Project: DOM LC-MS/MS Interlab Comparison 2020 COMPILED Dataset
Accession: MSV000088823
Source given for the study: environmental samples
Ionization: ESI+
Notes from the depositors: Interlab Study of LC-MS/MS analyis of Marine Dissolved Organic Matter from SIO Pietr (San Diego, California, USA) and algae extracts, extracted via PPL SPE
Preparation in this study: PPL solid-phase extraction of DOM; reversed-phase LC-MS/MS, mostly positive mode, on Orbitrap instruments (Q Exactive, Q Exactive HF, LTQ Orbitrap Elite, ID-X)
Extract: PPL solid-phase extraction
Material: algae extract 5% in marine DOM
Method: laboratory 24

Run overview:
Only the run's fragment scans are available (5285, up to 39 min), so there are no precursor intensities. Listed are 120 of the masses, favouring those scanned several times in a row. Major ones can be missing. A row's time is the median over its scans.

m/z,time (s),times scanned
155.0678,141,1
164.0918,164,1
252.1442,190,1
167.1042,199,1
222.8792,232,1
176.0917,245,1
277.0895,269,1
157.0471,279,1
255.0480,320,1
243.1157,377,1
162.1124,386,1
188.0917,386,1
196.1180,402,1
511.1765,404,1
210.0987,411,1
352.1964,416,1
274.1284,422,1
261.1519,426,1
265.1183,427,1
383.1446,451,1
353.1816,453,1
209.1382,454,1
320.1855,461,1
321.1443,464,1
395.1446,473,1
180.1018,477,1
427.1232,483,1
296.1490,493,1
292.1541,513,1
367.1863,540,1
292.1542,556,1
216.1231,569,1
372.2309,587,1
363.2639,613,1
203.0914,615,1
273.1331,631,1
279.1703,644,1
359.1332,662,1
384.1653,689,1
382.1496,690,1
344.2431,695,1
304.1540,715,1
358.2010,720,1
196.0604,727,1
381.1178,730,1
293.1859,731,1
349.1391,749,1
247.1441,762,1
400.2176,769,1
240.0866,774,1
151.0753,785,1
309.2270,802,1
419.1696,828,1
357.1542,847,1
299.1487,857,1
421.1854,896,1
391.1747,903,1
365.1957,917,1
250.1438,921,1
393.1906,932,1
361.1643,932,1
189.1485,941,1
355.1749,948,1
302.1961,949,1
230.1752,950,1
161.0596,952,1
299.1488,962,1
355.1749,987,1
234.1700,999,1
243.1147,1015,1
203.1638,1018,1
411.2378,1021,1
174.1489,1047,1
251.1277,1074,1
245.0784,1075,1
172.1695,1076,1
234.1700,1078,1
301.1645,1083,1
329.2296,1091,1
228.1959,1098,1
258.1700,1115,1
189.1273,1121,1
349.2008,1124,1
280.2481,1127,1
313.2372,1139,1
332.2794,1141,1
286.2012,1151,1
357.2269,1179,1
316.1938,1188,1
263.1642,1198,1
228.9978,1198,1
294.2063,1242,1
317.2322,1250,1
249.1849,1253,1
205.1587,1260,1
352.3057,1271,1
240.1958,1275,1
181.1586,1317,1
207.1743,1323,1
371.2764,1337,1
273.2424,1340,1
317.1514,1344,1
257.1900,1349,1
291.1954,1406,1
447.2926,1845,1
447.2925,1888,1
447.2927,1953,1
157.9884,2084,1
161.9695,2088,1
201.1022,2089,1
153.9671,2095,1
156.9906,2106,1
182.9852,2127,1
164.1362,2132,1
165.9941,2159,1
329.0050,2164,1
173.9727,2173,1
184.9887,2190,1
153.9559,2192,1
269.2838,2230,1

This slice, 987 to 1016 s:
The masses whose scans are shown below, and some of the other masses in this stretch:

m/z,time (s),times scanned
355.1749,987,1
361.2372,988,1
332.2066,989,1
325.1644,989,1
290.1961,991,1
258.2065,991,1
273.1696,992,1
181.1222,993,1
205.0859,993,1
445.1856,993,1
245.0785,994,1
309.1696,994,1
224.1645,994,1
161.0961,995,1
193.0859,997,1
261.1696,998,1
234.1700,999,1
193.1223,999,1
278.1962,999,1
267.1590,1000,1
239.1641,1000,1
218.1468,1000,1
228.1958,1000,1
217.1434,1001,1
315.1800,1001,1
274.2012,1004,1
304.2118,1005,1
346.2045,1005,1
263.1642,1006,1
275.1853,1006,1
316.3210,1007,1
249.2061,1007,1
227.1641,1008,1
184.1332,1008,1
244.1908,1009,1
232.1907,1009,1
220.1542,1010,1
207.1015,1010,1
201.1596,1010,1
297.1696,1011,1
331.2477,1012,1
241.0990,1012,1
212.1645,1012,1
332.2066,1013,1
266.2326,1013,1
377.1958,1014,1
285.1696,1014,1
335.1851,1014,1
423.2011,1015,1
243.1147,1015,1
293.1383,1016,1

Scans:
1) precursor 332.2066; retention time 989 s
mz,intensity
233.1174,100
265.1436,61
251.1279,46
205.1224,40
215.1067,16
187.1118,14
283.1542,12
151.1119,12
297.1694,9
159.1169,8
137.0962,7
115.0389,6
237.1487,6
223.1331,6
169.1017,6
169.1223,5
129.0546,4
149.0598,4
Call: Ion formula C16H30NO6+; adduct and structure open.
Peak formulas, by exact mass: m/z 115.0389 C5H7O3+; m/z 129.0546 C6H9O3+; m/z 137.0962 C9H13O+; m/z 149.0598 C9H9O2+; m/z 151.1119 C10H15O+; m/z 159.1169 C12H15+; m/z 169.1017 C13H13+; m/z 169.1223 C10H17O2+; m/z 187.1118 C13H15O+; m/z 205.1224 C13H17O2+; m/z 215.1067 C14H15O2+; m/z 223.1331 C13H19O3+; m/z 233.1174 C14H17O3+; m/z 237.1487 C14H21O3+; m/z 251.1279 C14H19O4+; m/z 265.1436 C15H21O4+; m/z 283.1542 C15H23O5+; m/z 297.1694 C16H25O5+ loss of H2O + NH3

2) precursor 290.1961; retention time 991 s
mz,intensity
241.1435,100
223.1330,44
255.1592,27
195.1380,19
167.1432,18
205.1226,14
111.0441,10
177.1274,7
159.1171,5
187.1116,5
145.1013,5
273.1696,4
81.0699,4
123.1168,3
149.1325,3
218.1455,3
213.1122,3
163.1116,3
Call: Ion formula C14H28NO5+; adduct and structure open.
Peak formulas, by exact mass: m/z 81.0699 C6H9+; m/z 111.0441 C6H7O2+; m/z 145.1013 C11H13+; m/z 159.1171 C12H15+; m/z 167.1432 C11H19O+; m/z 177.1274 C12H17O+; m/z 187.1116 C13H15O+; m/z 195.1380 C12H19O2+; m/z 205.1226 C13H17O2+; m/z 223.1330 C13H19O3+; m/z 241.1435 C13H21O4+; m/z 255.1592 C14H23O4+ loss of H2O + NH3; m/z 273.1696 C14H25O5+ loss of NH3

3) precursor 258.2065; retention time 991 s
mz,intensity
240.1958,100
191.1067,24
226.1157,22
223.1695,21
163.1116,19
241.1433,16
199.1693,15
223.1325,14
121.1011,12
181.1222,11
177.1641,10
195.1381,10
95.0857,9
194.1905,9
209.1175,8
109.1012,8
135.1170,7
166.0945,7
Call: Ion formula C14H28NO3+; adduct and structure open.
Peak formulas, by exact mass: m/z 95.0857 C7H11+; m/z 109.1012 C8H13+; m/z 121.1011 C9H13+; m/z 135.1170 C10H15+; m/z 163.1116 C11H15O+; m/z 177.1641 C13H21+; m/z 181.1222 C11H17O2+; m/z 194.1905 C13H24N+ loss of CH2O2 + H2O; m/z 195.1381 C12H19O2+; m/z 199.1693 C12H23O2+ loss of C2H5NO; m/z 223.1695 C14H23O2+ loss of H2O + NH3; m/z 240.1958 C14H26NO2+ loss of H2O

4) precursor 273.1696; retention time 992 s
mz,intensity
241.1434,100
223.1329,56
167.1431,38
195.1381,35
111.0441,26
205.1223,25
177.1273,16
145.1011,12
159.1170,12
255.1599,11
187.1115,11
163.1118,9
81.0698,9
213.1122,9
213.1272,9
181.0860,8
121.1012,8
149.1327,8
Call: Likely formula C14H24O5 ([M+H]+, ion C14H25O5+).
Peak formulas, by exact mass: m/z 81.0698 C6H9+; m/z 111.0441 C6H7O2+; m/z 121.1012 C9H13+; m/z 145.1011 C11H13+; m/z 149.1327 C11H17+; m/z 159.1170 C12H15+; m/z 163.1118 C11H15O+; m/z 167.1431 C11H19O+; m/z 177.1273 C12H17O+; m/z 187.1115 C13H15O+; m/z 195.1381 C12H19O2+ loss of C2H6O3; m/z 205.1223 C13H17O2+; m/z 213.1122 C11H17O4+ loss of C3H8O; m/z 223.1329 C13H19O3+; m/z 241.1434 C13H21O4+ loss of CH4O; m/z 255.1599 C14H23O4+ loss of H2O

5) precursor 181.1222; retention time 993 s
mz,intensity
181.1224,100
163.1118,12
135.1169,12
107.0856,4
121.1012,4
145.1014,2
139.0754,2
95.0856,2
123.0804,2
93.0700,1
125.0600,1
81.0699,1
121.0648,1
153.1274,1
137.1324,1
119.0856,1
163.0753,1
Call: Dihydroactinidiolide, C11H16O2, [M+H]+, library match (level 2). SMILES O=C1C=C2C(C)(C)CCCC2(C)O1.
Peak formulas, by exact mass: m/z 81.0699 C6H9+; m/z 93.0700 C7H9+ loss of C4H8O2; m/z 95.0856 C7H11+ loss of C4H6O2; m/z 107.0856 C8H11+ loss of C3H6O2; m/z 119.0856 C9H11+ loss of C2H6O2; m/z 121.1012 C9H13+ loss of C2H4O2; m/z 123.0804 C8H11O+ loss of C3H6O; m/z 125.0600 C7H9O2+ loss of C4H8; m/z 135.1169 C10H15+ loss of CH2O2; m/z 137.1324 C10H17+ loss of CO2; m/z 139.0754 C8H11O2+ loss of C3H6; m/z 145.1014 C11H13+ loss of 2 H2O; m/z 153.1274 C10H17O+ loss of CO; m/z 163.1118 C11H15O+ loss of H2O; m/z 181.1224 C11H17O2+ (precursor)

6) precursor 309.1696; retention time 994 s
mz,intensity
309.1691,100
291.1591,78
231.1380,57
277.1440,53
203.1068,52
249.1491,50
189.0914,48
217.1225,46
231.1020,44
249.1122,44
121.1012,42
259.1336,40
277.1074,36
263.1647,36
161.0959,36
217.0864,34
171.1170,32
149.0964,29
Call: Ion formula C17H25O5+; adduct and structure open.
Peak formulas, by exact mass: m/z 121.1012 C9H13+; m/z 149.0964 C10H13O+; m/z 161.0959 C11H13O+; m/z 171.1170 C13H15+; m/z 189.0914 C12H13O2+; m/z 203.1068 C13H15O2+; m/z 217.1225 C14H17O2+ loss of C3H8O3; m/z 231.1020 C14H15O3+; m/z 231.1380 C15H19O2+ loss of C2H6O3; m/z 249.1122 C14H17O4+ loss of C3H8O; m/z 249.1491 C15H21O3+ loss of C2H4O2; m/z 259.1336 C16H19O3+; m/z 263.1647 C16H23O3+ loss of CH2O2; m/z 277.1440 C16H21O4+ loss of CH4O; m/z 291.1591 C17H23O4+ loss of H2O; m/z 309.1691 C17H25O5+ (precursor)

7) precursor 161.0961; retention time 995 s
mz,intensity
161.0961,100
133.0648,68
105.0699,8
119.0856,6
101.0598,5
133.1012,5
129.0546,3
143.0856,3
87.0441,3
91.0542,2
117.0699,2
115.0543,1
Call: Ion formula C11H13O+; adduct and structure open.
Peak formulas, by exact mass: m/z 105.0699 C8H9+ loss of C3H4O; m/z 119.0856 C9H11+ loss of C2H2O; m/z 133.0648 C9H9O+ loss of C2H4; m/z 133.1012 C10H13+ loss of CO; m/z 143.0856 C11H11+ loss of H2O; m/z 161.0961 C11H13O+ (precursor)

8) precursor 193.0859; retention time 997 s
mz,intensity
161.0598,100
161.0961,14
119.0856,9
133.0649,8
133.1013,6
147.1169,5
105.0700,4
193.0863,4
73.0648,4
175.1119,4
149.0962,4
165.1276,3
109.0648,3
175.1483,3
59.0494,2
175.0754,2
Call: Ion formula C11H13O3+; adduct and structure open.
Peak formulas, by exact mass: m/z 73.0648 C4H9O+; m/z 105.0700 C8H9+ loss of C3H4O3; m/z 119.0856 C9H11+ loss of C2H2O3; m/z 133.0649 C9H9O+ loss of C2H4O2; m/z 161.0598 C10H9O2+ loss of CH4O; m/z 193.0863 C11H13O3+ (precursor)

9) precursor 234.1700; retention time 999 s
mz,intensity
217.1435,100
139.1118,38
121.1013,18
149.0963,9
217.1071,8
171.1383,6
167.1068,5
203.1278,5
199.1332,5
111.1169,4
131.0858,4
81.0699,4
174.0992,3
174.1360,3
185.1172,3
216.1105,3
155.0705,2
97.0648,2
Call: Ion formula C11H24NO4+; adduct and structure open.
Peak formulas, by exact mass: m/z 121.1013 C9H13+; m/z 139.1118 C9H15O+; m/z 149.0963 C10H13O+; m/z 167.1068 C10H15O2+; m/z 171.1383 C10H19O2+ loss of CH5NO2; m/z 199.1332 C11H19O3+ loss of H2O + NH3; m/z 203.1278 C10H19O4+ loss of CH5N; m/z 217.1435 C11H21O4+ loss of NH3

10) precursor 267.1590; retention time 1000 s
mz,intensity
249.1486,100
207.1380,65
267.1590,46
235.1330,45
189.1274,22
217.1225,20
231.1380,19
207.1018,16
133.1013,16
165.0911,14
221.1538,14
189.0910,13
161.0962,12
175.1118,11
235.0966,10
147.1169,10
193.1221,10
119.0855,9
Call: Ion formula C15H23O4+; adduct and structure open.
Peak formulas, by exact mass: m/z 119.0855 C9H11+; m/z 133.1013 C10H13+; m/z 147.1169 C11H15+; m/z 161.0962 C11H13O+; m/z 165.0911 C10H13O2+; m/z 175.1118 C12H15O+ loss of C3H8O3; m/z 189.0910 C12H13O2+; m/z 189.1274 C13H17O+ loss of C2H6O3; m/z 193.1221 C12H17O2+ loss of C3H6O2; m/z 207.1018 C12H15O3+ loss of C3H8O; m/z 207.1380 C13H19O2+ loss of C2H4O2; m/z 217.1225 C14H17O2+; m/z 221.1538 C14H21O2+ loss of CH2O2; m/z 231.1380 C15H19O2+ loss of 2 H2O; m/z 235.1330 C14H19O3+ loss of CH4O; m/z 249.1486 C15H21O3+ loss of H2O; m/z 267.1590 C15H23O4+ (precursor)

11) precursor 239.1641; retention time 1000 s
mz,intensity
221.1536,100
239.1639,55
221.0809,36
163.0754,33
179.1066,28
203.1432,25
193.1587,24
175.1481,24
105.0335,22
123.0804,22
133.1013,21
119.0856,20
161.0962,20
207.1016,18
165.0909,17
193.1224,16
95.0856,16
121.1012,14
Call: Ion formula C14H23O3+; adduct and structure open.
Peak formulas, by exact mass: m/z 95.0856 C7H11+; m/z 105.0335 C7H5O+; m/z 119.0856 C9H11+; m/z 121.1012 C9H13+; m/z 123.0804 C8H11O+; m/z 133.1013 C10H13+; m/z 161.0962 C11H13O+; m/z 165.0909 C10H13O2+ loss of C4H10O; m/z 175.1481 C13H19+ loss of CH2O2 + H2O; m/z 179.1066 C11H15O2+ loss of C3H8O; m/z 193.1224 C12H17O2+ loss of C2H6O; m/z 193.1587 C13H21O+ loss of CH2O2; m/z 203.1432 C14H19O+ loss of 2 H2O; m/z 221.1536 C14H21O2+ loss of H2O; m/z 239.1639 C14H23O3+ (precursor)

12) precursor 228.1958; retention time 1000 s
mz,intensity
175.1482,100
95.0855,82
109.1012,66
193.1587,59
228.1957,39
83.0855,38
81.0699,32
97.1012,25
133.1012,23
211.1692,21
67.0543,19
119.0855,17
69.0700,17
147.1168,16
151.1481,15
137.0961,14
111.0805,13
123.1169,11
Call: Ion formula C13H26NO2+; adduct and structure open.
Peak formulas, by exact mass: m/z 67.0543 C5H7+; m/z 69.0700 C5H9+; m/z 81.0699 C6H9+; m/z 83.0855 C6H11+; m/z 95.0855 C7H11+; m/z 97.1012 C7H13+; m/z 109.1012 C8H13+; m/z 111.0805 C7H11O+; m/z 119.0855 C9H11+; m/z 123.1169 C9H15+; m/z 133.1012 C10H13+; m/z 147.1168 C11H15+; m/z 151.1481 C11H19+ loss of C2H7NO2; m/z 175.1482 C13H19+ loss of 2 H2O + NH3; m/z 193.1587 C13H21O+ loss of H2O + NH3; m/z 211.1692 C13H23O2+ loss of NH3; m/z 228.1957 C13H26NO2+ (precursor)

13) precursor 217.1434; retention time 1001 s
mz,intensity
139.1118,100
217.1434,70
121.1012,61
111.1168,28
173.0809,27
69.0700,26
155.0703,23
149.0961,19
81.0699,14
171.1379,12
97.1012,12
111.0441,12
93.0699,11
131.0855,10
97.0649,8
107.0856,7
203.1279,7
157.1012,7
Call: Level 3: C11H20O4 | [M+H]+ | 10-Methoxy-10-oxodecanoic acid or isomer | C(=O)(O)CCCCCCCCC(=O)OC.
Peak formulas, by exact mass: m/z 69.0700 C5H9+; m/z 81.0699 C6H9+; m/z 93.0699 C7H9+; m/z 97.0649 C6H9O+; m/z 97.1012 C7H13+; m/z 107.0856 C8H11+; m/z 111.1168 C8H15+; m/z 121.1012 C9H13+; m/z 131.0855 C10H11+; m/z 139.1118 C9H15O+ loss of C2H6O3; m/z 149.0961 C10H13O+; m/z 171.1379 C10H19O2+ loss of CH2O2; m/z 203.1279 C10H19O4+ loss of CH2; m/z 217.1434 C11H21O4+ (precursor)

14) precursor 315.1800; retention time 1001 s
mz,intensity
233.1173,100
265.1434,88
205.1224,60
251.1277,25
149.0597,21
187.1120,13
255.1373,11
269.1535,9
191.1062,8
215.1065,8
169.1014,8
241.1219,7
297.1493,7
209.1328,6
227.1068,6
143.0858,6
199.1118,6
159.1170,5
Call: Likely formula C16H26O6 ([M+H]+, ion C16H27O6+).
Peak formulas, by exact mass: m/z 143.0858 C11H11+; m/z 149.0597 C9H9O2+; m/z 159.1170 C12H15+; m/z 169.1014 C13H13+; m/z 187.1120 C13H15O+; m/z 199.1118 C14H15O+; m/z 205.1224 C13H17O2+; m/z 215.1065 C14H15O2+; m/z 227.1068 C15H15O2+; m/z 233.1173 C14H17O3+; m/z 251.1277 C14H19O4+; m/z 265.1434 C15H21O4+

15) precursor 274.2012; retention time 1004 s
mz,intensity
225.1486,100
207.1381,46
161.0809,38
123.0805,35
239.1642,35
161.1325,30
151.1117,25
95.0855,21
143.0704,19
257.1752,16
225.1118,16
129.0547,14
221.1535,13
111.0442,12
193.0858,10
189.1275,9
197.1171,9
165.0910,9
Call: Likely formula C14H24O4 ([M+NH4]+, ion C14H28NO4+).
Peak formulas, by exact mass: m/z 95.0855 C7H11+; m/z 111.0442 C6H7O2+; m/z 123.0805 C8H11O+; m/z 129.0547 C6H9O3+; m/z 143.0704 C7H11O3+; m/z 161.0809 C7H13O4+; m/z 161.1325 C12H17+; m/z 189.1275 C13H17O+; m/z 197.1171 C11H17O3+; m/z 207.1381 C13H19O2+; m/z 221.1535 C14H21O2+ loss of 2 H2O + NH3; m/z 225.1486 C13H21O3+; m/z 239.1642 C14H23O3+ loss of H2O + NH3; m/z 257.1752 C14H25O4+ loss of NH3

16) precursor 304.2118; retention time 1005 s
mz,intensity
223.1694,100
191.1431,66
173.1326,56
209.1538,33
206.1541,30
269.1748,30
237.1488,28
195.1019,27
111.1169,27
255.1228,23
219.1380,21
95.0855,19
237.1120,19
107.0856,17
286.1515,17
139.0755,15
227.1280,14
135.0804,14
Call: Ion formula C15H30NO5+; adduct and structure open.
Peak formulas, by exact mass: m/z 95.0855 C7H11+; m/z 107.0856 C8H11+; m/z 111.1169 C8H15+; m/z 135.0804 C9H11O+; m/z 139.0755 C8H11O2+; m/z 173.1326 C13H17+; m/z 191.1431 C13H19O+; m/z 206.1541 C13H20NO+; m/z 209.1538 C13H21O2+; m/z 219.1380 C14H19O2+; m/z 223.1694 C14H23O2+; m/z 227.1280 C12H19O4+; m/z 237.1488 C14H21O3+; m/z 269.1748 C15H25O4+ loss of H2O + NH3

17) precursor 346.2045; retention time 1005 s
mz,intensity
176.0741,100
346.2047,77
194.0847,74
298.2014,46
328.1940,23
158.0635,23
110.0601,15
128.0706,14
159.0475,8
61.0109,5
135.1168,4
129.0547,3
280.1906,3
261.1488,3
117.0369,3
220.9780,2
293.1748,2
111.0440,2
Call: Ion formula probably C17H32NO4S+.
Peak formulas, by exact mass: m/z 61.0109 C2H5S+; m/z 110.0601 C6H8NO+; m/z 128.0706 C6H10NO2+; m/z 135.1168 C10H15+; m/z 158.0635 C7H12NOS+; m/z 159.0475 C7H11O2S+; m/z 176.0741 C7H14NO2S+; m/z 194.0847 C7H16NO3S+; m/z 298.2014 C16H28NO4+ loss of CH4S; m/z 328.1940 C17H30NO3S+ loss of H2O; m/z 346.2047 C17H32NO4S+ (precursor)

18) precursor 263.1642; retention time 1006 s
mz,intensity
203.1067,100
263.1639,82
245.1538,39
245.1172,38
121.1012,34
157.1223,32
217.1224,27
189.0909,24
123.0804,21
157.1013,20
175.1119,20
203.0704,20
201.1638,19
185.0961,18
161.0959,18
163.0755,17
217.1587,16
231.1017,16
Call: Ion formula C16H23O3+; adduct and structure open.
Peak formulas, by exact mass: m/z 121.1012 C9H13+; m/z 123.0804 C8H11O+; m/z 157.1013 C12H13+; m/z 157.1223 C9H17O2+; m/z 161.0959 C11H13O+; m/z 163.0755 C10H11O2+; m/z 175.1119 C12H15O+ loss of C4H8O2; m/z 185.0961 C13H13O+; m/z 189.0909 C12H13O2+ loss of C4H10O; m/z 201.1638 C15H21+ loss of CH2O3; m/z 203.1067 C13H15O2+ loss of C3H8O; m/z 217.1224 C14H17O2+ loss of C2H6O; m/z 217.1587 C15H21O+ loss of CH2O2; m/z 245.1538 C16H21O2+ loss of H2O; m/z 263.1639 C16H23O3+ (precursor)

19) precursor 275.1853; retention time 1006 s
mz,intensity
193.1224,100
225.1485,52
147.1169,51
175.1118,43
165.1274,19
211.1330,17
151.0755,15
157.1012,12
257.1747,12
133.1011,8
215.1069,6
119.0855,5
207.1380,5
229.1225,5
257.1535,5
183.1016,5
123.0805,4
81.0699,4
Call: Likely formula C14H26O5 ([M+H]+, ion C14H27O5+).
Peak formulas, by exact mass: m/z 81.0699 C6H9+; m/z 119.0855 C9H11+; m/z 123.0805 C8H11O+; m/z 133.1011 C10H13+; m/z 147.1169 C11H15+; m/z 151.0755 C9H11O2+; m/z 157.1012 C12H13+; m/z 165.1274 C11H17O+; m/z 175.1118 C12H15O+; m/z 193.1224 C12H17O2+; m/z 207.1380 C13H19O2+; m/z 211.1330 C12H19O3+; m/z 225.1485 C13H21O3+; m/z 257.1747 C14H25O4+ loss of H2O

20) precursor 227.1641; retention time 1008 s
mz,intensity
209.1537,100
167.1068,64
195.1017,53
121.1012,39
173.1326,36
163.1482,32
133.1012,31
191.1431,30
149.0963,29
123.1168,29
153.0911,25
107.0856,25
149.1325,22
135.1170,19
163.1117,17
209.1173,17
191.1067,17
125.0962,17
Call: Likely formula C13H22O3 ([M+H]+, ion C13H23O3+).
Peak formulas, by exact mass: m/z 107.0856 C8H11+; m/z 121.1012 C9H13+; m/z 123.1168 C9H15+; m/z 125.0962 C8H13O+; m/z 133.1012 C10H13+; m/z 135.1170 C10H15+ loss of C3H8O3; m/z 149.0963 C10H13O+; m/z 149.1325 C11H17+ loss of C2H6O3; m/z 153.0911 C9H13O2+ loss of C4H10O; m/z 163.1117 C11H15O+; m/z 163.1482 C12H19+ loss of CH2O2 + H2O; m/z 167.1068 C10H15O2+ loss of C3H8O; m/z 173.1326 C13H17+ loss of 3 H2O; m/z 191.1431 C13H19O+ loss of 2 H2O; m/z 209.1537 C13H21O2+ loss of H2O

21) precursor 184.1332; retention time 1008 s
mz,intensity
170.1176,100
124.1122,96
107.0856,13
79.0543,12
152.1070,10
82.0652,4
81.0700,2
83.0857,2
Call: Ion formula C10H18NO2+; adduct and structure open.
Peak formulas, by exact mass: m/z 79.0543 C6H7+; m/z 107.0856 C8H11+ loss of C2H7NO2; m/z 124.1122 C8H14N+ loss of C2H4O2; m/z 152.1070 C9H14NO+ loss of CH4O; m/z 170.1176 C9H16NO2+ loss of CH2

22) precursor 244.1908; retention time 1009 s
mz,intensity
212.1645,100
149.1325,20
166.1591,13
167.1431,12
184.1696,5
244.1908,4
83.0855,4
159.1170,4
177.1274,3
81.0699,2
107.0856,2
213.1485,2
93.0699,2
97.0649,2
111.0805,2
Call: Likely formula C13H25NO3 ([M+H]+, ion C13H26NO3+).
Peak formulas, by exact mass: m/z 149.1325 C11H17+; m/z 166.1591 C11H20N+ loss of C2H6O3; m/z 167.1431 C11H19O+ loss of C2H7NO2; m/z 184.1696 C11H22NO+ loss of C2H4O2; m/z 212.1645 C12H22NO2+ loss of CH4O; m/z 244.1908 C13H26NO3+ (precursor)

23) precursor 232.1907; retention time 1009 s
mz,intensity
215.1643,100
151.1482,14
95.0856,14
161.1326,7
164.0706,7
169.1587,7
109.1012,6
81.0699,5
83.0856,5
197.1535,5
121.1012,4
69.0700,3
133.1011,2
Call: Ion formula C12H26NO3+; adduct and structure open.
Peak formulas, by exact mass: m/z 81.0699 C6H9+; m/z 83.0856 C6H11+; m/z 95.0856 C7H11+; m/z 109.1012 C8H13+; m/z 151.1482 C11H19+; m/z 161.1326 C12H17+; m/z 169.1587 C11H21O+ loss of CH5NO2; m/z 197.1535 C12H21O2+ loss of H2O + NH3; m/z 215.1643 C12H23O3+ loss of NH3

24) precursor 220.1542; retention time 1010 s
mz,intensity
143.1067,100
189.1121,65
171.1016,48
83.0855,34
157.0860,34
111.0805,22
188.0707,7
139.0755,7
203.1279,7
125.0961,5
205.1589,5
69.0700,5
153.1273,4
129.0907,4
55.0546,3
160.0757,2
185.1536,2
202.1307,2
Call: Likely formula C10H18O4 ([M+NH4]+, ion C10H22NO4+). Class: Fatty Acyls.
Possible structures for C10H18O4 [M+NH4]+ (probability): Dimethyl suberate, COC(=O)CCCCCCC(=O)OC (43%); COC(=O)CCCCCCCC(=O)O (4%); Sebacic acid, O=C(O)CCCCCCCCC(=O)O (3%); not listed (50%)
Peak formulas, by exact mass: m/z 69.0700 C5H9+; m/z 83.0855 C6H11+; m/z 111.0805 C7H11O+; m/z 125.0961 C8H13O+; m/z 139.0755 C8H11O2+; m/z 143.1067 C8H15O2+ loss of C2H7NO2; m/z 157.0860 C8H13O3+; m/z 171.1016 C9H15O3+; m/z 189.1121 C9H17O4+ loss of CH5N; m/z 203.1279 C10H19O4+ loss of NH3

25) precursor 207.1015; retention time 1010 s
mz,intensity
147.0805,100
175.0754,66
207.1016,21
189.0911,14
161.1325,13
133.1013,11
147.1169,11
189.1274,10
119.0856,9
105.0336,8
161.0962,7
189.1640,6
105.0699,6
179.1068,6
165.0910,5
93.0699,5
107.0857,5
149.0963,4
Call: Ion formula C12H15O3+; adduct and structure open.
Peak formulas, by exact mass: m/z 93.0699 C7H9+; m/z 105.0336 C7H5O+; m/z 105.0699 C8H9+; m/z 107.0857 C8H11+; m/z 119.0856 C9H11+ loss of C3H4O3; m/z 133.1013 C10H13+ loss of C2H2O3; m/z 147.0805 C10H11O+ loss of C2H4O2; m/z 149.0963 C10H13O+ loss of C2H2O2; m/z 161.0962 C11H13O+ loss of CH2O2; m/z 165.0910 C10H13O2+ loss of C2H2O; m/z 175.0754 C11H11O2+ loss of CH4O; m/z 179.1068 C11H15O2+ loss of CO; m/z 189.0911 C12H13O2+ loss of H2O; m/z 207.1016 C12H15O3+ (precursor)

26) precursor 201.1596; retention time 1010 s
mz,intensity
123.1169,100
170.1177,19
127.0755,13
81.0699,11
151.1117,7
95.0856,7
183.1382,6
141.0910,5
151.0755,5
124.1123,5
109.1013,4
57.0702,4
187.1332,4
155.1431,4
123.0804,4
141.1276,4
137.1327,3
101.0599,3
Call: Ion formula probably C10H21N2O2+.
Peak formulas, by exact mass: m/z 57.0702 C4H9+; m/z 81.0699 C6H9+; m/z 95.0856 C7H11+; m/z 109.1013 C8H13+ loss of C2H8N2O2; m/z 123.0804 C8H11O+; m/z 123.1169 C9H15+ loss of CH6N2O2; m/z 124.1123 C8H14N+ loss of C2H7NO2; m/z 127.0755 C7H11O2+ loss of C3H10N2; m/z 141.0910 C8H13O2+ loss of C2H8N2; m/z 170.1177 C9H16NO2+ loss of CH5N

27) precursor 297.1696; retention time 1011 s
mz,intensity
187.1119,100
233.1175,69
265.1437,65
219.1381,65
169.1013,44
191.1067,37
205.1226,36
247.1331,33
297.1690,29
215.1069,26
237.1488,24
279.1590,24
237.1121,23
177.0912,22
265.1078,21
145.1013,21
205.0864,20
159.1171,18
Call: Likely formula C16H24O5 ([M+H]+, ion C16H25O5+).
Peak formulas, by exact mass: m/z 145.1013 C11H13+; m/z 159.1171 C12H15+; m/z 169.1013 C13H13+; m/z 177.0912 C11H13O2+; m/z 187.1119 C13H15O+; m/z 191.1067 C12H15O2+; m/z 205.1226 C13H17O2+ loss of C3H8O3; m/z 215.1069 C14H15O2+; m/z 219.1381 C14H19O2+ loss of C2H6O3; m/z 233.1175 C14H17O3+; m/z 237.1121 C13H17O4+ loss of C3H8O; m/z 237.1488 C14H21O3+ loss of C2H4O2; m/z 247.1331 C15H19O3+; m/z 265.1437 C15H21O4+ loss of CH4O; m/z 279.1590 C16H23O4+ loss of H2O; m/z 297.1690 C16H25O5+ (precursor)

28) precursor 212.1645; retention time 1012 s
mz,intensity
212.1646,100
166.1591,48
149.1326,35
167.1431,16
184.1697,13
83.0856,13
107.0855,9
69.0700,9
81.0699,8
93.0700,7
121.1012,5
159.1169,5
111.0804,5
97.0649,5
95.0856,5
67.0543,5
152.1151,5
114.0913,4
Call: Ion formula C12H22NO2+; adduct and structure open.
Peak formulas, by exact mass: m/z 67.0543 C5H7+; m/z 69.0700 C5H9+; m/z 81.0699 C6H9+; m/z 83.0856 C6H11+; m/z 93.0700 C7H9+; m/z 95.0856 C7H11+; m/z 97.0649 C6H9O+; m/z 107.0855 C8H11+; m/z 111.0804 C7H11O+; m/z 114.0913 C6H12NO+ loss of C6H10O; m/z 121.1012 C9H13+ loss of C3H9NO2; m/z 149.1326 C11H17+ loss of CH5NO2; m/z 159.1169 C12H15+ loss of 2 H2O + NH3; m/z 166.1591 C11H20N+ loss of CH2O2; m/z 167.1431 C11H19O+ loss of CH3NO; m/z 184.1697 C11H22NO+ loss of CO; m/z 212.1646 C12H22NO2+ (precursor)

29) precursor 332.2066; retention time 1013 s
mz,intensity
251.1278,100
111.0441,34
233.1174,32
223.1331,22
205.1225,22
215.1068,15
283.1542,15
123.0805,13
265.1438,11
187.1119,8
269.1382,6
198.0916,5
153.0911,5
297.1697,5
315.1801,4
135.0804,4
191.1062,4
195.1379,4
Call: Ion formula C16H30NO6+; adduct and structure open.
Peak formulas, by exact mass: m/z 111.0441 C6H7O2+; m/z 123.0805 C8H11O+; m/z 135.0804 C9H11O+; m/z 153.0911 C9H13O2+; m/z 187.1119 C13H15O+; m/z 205.1225 C13H17O2+; m/z 215.1068 C14H15O2+; m/z 223.1331 C13H19O3+; m/z 233.1174 C14H17O3+; m/z 251.1278 C14H19O4+; m/z 265.1438 C15H21O4+; m/z 269.1382 C14H21O5+; m/z 283.1542 C15H23O5+; m/z 297.1697 C16H25O5+ loss of H2O + NH3; m/z 315.1801 C16H27O6+ loss of NH3

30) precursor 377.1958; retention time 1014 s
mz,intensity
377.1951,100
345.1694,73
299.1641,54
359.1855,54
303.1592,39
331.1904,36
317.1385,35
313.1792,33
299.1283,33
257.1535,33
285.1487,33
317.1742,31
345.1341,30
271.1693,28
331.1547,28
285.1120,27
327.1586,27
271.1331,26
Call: Likely formula C21H28O6 ([M+H]+, ion C21H29O6+).
Peak formulas, by exact mass: m/z 257.1535 C17H21O2+; m/z 271.1331 C17H19O3+; m/z 271.1693 C18H23O2+; m/z 285.1487 C18H21O3+ loss of C3H8O3; m/z 299.1283 C18H19O4+; m/z 299.1641 C19H23O3+ loss of C2H6O3; m/z 303.1592 C18H23O4+ loss of C3H6O2; m/z 313.1792 C20H25O3+ loss of CH2O2 + H2O; m/z 317.1385 C18H21O5+ loss of C3H8O; m/z 317.1742 C19H25O4+ loss of C2H4O2; m/z 327.1586 C20H23O4+; m/z 331.1547 C19H23O5+ loss of C2H6O; m/z 331.1904 C20H27O4+ loss of CH2O2; m/z 345.1694 C20H25O5+ loss of CH4O; m/z 359.1855 C21H27O5+ loss of H2O; m/z 377.1951 C21H29O6+ (precursor)

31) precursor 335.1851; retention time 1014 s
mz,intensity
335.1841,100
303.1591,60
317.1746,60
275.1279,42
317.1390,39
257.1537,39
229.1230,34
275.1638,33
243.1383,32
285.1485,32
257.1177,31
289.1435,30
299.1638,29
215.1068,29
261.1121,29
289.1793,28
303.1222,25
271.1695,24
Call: Ion formula C19H27O5+; adduct and structure open.
Peak formulas, by exact mass: m/z 215.1068 C14H15O2+; m/z 229.1230 C15H17O2+; m/z 243.1383 C16H19O2+ loss of C3H8O3; m/z 257.1177 C16H17O3+; m/z 257.1537 C17H21O2+ loss of C2H6O3; m/z 261.1121 C15H17O4+ loss of C4H10O; m/z 271.1695 C18H23O2+ loss of CH2O2 + H2O; m/z 275.1279 C16H19O4+ loss of C3H8O; m/z 275.1638 C17H23O3+ loss of C2H4O2; m/z 285.1485 C18H21O3+; m/z 289.1435 C17H21O4+ loss of C2H6O; m/z 289.1793 C18H25O3+ loss of CH2O2; m/z 299.1638 C19H23O3+ loss of 2 H2O; m/z 303.1591 C18H23O4+ loss of CH4O; m/z 317.1746 C19H25O4+ loss of H2O; m/z 335.1841 C19H27O5+ (precursor)

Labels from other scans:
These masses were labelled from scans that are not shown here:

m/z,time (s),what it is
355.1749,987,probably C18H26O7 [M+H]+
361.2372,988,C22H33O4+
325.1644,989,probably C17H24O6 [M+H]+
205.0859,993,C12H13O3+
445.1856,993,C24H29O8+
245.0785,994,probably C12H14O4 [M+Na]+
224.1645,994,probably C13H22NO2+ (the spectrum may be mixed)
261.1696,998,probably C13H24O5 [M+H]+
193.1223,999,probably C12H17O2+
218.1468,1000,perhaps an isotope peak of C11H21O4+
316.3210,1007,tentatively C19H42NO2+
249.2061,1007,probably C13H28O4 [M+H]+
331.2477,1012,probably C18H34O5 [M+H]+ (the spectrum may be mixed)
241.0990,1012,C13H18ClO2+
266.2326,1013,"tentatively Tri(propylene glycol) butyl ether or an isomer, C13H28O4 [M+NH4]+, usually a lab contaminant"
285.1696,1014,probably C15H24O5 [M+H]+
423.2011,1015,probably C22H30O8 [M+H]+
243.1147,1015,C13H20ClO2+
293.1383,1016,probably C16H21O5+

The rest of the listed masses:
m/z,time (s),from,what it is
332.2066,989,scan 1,C16H30NO6+
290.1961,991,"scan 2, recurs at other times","C14H28NO5+ (perhaps background, or a peak's tail)"
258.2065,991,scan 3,C14H28NO3+
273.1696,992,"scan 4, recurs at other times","probably C14H24O5 [M+H]+ (perhaps background, or a peak's tail)"
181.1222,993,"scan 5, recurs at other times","putatively Dihydroactinidiolide, C11H16O2 [M+H]+ (perhaps background, or a peak's tail)"
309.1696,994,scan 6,C17H25O5+
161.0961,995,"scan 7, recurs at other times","C11H13O+ (perhaps background, or a peak's tail)"
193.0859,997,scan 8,C11H13O3+
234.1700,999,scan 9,C11H24NO4+
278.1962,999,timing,probably [M+NH4]+ of the molecule that gives 261.1696 (C13H24O5)
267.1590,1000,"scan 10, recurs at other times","C15H23O4+ (perhaps background, or a peak's tail)"
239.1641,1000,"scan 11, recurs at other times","C14H23O3+ (perhaps background, or a peak's tail)"
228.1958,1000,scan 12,C13H26NO2+
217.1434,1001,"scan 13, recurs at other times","tentatively 10-Methoxy-10-oxodecanoic acid or an isomer, C11H20O4 [M+H]+, usually a lab contaminant (perhaps background, or a peak's tail)"
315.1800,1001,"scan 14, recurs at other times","probably C16H26O6 [M+H]+ (perhaps background, or a peak's tail)"
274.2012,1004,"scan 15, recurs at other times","probably C14H24O4 [M+NH4]+ (perhaps background, or a peak's tail)"
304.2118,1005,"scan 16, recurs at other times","C15H30NO5+ (perhaps background, or a peak's tail)"
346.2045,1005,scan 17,tentatively C17H32NO4S+
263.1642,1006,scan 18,C16H23O3+
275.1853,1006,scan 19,probably C14H26O5 [M+H]+
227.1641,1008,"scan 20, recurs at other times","probably C13H22O3 [M+H]+ (perhaps background, or a peak's tail)"
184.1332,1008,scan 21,C10H18NO2+
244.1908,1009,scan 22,probably C13H25NO3 [M+H]+
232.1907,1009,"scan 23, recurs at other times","C12H26NO3+ (perhaps background, or a peak's tail)"
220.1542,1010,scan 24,probably C10H18O4 [M+NH4]+
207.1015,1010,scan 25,C12H15O3+
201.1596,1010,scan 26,tentatively C10H21N2O2+
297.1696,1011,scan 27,probably C16H24O5 [M+H]+
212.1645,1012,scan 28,C12H22NO2+
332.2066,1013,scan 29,C16H30NO6+
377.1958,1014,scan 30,probably C21H28O6 [M+H]+
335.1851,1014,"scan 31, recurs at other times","C19H27O5+ (perhaps background, or a peak's tail)"

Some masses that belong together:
- At 998 s, 2 masses probably come from one molecule, C13H24O5: 261.1696 [M+H]+ and 278.1962 [M+NH4]+.